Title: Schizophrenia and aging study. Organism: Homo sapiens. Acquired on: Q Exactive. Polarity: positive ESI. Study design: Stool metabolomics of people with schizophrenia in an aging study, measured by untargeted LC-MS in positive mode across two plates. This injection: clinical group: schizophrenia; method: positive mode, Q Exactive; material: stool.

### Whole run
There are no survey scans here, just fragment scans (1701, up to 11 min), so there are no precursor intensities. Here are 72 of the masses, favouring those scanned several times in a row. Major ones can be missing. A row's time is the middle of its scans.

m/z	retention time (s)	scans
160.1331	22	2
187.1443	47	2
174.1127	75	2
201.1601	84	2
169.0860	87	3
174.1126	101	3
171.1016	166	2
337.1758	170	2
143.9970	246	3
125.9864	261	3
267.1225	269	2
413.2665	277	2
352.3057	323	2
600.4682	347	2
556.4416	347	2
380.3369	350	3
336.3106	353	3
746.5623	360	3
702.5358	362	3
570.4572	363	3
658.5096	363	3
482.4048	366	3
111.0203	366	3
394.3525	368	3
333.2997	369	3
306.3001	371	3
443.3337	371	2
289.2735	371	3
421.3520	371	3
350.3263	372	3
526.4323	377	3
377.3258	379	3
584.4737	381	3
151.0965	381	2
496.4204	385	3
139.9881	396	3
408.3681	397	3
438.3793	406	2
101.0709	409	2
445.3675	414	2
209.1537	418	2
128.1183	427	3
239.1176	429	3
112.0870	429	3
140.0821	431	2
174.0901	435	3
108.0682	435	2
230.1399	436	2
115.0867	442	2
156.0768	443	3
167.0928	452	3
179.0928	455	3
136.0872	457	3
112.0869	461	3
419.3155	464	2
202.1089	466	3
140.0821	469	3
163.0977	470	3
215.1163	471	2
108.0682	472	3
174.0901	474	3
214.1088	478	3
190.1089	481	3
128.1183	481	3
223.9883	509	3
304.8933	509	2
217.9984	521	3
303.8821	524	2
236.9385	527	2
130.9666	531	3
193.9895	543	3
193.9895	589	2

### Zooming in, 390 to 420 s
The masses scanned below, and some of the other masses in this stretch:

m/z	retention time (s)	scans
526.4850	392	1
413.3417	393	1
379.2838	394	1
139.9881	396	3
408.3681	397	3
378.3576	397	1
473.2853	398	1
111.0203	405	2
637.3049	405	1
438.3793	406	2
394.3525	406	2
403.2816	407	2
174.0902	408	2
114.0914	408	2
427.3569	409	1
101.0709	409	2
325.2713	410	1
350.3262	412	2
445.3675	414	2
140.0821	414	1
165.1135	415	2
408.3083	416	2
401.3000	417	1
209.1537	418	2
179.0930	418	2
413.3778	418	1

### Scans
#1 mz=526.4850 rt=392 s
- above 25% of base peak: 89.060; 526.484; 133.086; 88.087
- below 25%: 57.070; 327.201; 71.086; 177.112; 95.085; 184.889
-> By mass alone: 133.086 C6H13O3+, 95.085 C7H11+, 89.060 C4H9O2+, 88.087 C3H10N3+, 71.086 C5H11+, 57.070 C4H9+. Possible markers: 133.086 (polyethylene glycol unit), 89.060 (polyethylene glycol unit).

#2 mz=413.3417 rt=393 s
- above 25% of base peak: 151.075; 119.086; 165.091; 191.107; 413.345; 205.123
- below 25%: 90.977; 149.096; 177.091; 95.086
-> Likely formula C28H44O2 ([M+H]+, ion C28H45O2+).
Ranked candidates for C28H44O2 [M+H]+: 0.24 CC(C)=CCCC(C)CCCC(C)=CCCC1(C)CCc2cc(O)c(C)c(C)c2O1; 0.14 CC(=CCCC1(C)CCc2c(C)c(O)cc(C)c2O1)CCC=C(C)CCCC(C)C; 0.03 C=CC(C(C)CCC=C(C)CCCC(C)C)C1(C)CCc2c(C)c(O)cc(C)c2O1; 0.59 other
Assigned peaks: 95.086 = C7H11+; 119.086 = C9H11+; 149.096 = C10H13O+; 151.075 = C9H11O2+; 165.091 = C10H13O2+; 177.091 = C11H13O2+; 191.107 = C12H15O2+; 205.123 = C13H17O2+; 413.345 = C28H45O2+ (precursor)

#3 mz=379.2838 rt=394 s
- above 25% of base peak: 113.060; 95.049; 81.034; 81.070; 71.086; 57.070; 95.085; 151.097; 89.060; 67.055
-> Ion formula probably C23H39O4+.
Ranked candidates for C23H38O4 [M+H]+: 0.19 Persenone A, CCCCCC=CCC=CCCCCCC=CC(=O)CC(O)COC(C)=O; 0.81 other
Assigned peaks: 57.070 = C4H9+; 67.055 = C5H7+; 71.086 = C5H11+; 81.034 = C5H5O+; 81.070 = C6H9+; 95.049 = C6H7O+; 95.085 = C7H11+; 113.060 = C6H9O2+; 151.097 = C6H15O4+

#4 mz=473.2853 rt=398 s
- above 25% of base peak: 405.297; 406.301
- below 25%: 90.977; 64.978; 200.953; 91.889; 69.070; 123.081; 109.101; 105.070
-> By mass alone: 123.081 C8H11O+, 109.101 C8H13+, 105.070 C8H9+, 69.070 C5H9+. Tentative formulas, best first: C23H41N2O8+ 0.14.

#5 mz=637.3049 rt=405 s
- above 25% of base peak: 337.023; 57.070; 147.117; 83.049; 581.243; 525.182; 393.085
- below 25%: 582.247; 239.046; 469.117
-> Ion formula probably C33H51O8P2+.
Ranked candidates for C33H50O8P2 [M+H]+: 0.49 CC(C)(C)c1ccc(OP2(=O)OCC3(CO2)COP(=O)(Oc2ccc(C(C)(C)C)cc2C(C)(C)C)OC3)c(C(C)(C)C)c1; 0.51 other
Assigned peaks: 57.070 = C4H9+; 83.049 = C5H7O+; 147.117 = C11H15+; 239.046 = C11H12O4P+; 337.023 = C11H15O8P2+; 393.085 = C15H23O8P2+; 469.117 = C21H27O8P2+; 525.182 = C25H35O8P2+; 581.243 = C29H43O8P2+

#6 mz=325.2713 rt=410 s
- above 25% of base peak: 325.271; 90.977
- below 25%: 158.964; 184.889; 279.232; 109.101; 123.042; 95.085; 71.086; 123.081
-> Composition C18H38NaO3+; not identified further. Another ion of the same compound would help confirm this. Much of the strong signal is not assigned to this ion.

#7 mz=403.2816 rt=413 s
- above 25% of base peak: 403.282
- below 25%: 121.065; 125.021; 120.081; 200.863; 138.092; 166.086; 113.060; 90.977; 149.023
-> By mass alone: 138.092 C8H12NO+, 121.065 C8H9O+, 120.081 C8H10N+, 113.060 C6H9O2+. Possible markers: 120.081 (phenylalanine immonium).

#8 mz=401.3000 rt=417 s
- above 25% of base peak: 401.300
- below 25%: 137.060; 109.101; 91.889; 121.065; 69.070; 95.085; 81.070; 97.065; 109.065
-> By mass alone: 137.060 C8H9O2+, 121.065 C8H9O+, 109.101 C8H13+, 109.065 C7H9O+, 97.065 C6H9O+, 95.085 C7H11+, 81.070 C6H9+, 69.070 C5H9+.

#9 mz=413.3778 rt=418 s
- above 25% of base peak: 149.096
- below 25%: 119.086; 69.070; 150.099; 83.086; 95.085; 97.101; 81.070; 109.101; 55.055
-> Likely formula C29H48O ([M+H]+, ion C29H49O+).
Ranked candidates for C29H48O [M+H]+: 0.10 CC(C)=CCCC(C)CCCC(C)CCCC1(C)CCc2c(C)cc(C)c(C)c2O1 (in silico); 0.90 other
Assigned peaks: 69.070 = C5H9+; 81.070 = C6H9+; 83.086 = C6H11+; 95.085 = C7H11+; 97.101 = C7H13+; 119.086 = C9H11+; 149.096 = C10H13O+

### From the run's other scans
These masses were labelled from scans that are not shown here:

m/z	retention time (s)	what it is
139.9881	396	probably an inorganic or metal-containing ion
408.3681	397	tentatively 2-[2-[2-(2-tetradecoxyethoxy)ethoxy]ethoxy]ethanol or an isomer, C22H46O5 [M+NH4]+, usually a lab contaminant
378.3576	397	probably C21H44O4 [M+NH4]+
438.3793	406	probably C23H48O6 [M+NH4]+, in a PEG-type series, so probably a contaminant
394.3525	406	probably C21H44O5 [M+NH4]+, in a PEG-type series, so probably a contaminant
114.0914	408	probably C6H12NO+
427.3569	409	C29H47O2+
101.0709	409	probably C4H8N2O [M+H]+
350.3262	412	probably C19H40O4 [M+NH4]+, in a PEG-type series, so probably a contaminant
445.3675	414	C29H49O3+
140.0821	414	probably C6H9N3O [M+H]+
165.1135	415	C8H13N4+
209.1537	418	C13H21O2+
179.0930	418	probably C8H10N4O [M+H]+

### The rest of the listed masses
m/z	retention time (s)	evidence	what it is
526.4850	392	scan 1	unknown
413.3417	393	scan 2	probably C28H44O2 [M+H]+
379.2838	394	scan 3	tentatively C23H39O4+
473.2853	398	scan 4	unknown
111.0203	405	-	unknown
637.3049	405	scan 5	tentatively C33H51O8P2+
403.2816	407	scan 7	unknown
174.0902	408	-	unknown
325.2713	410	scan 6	probably C18H38NaO3+ (the spectrum may be mixed)
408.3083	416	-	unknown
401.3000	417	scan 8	unknown
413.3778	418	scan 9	probably C29H48O [M+H]+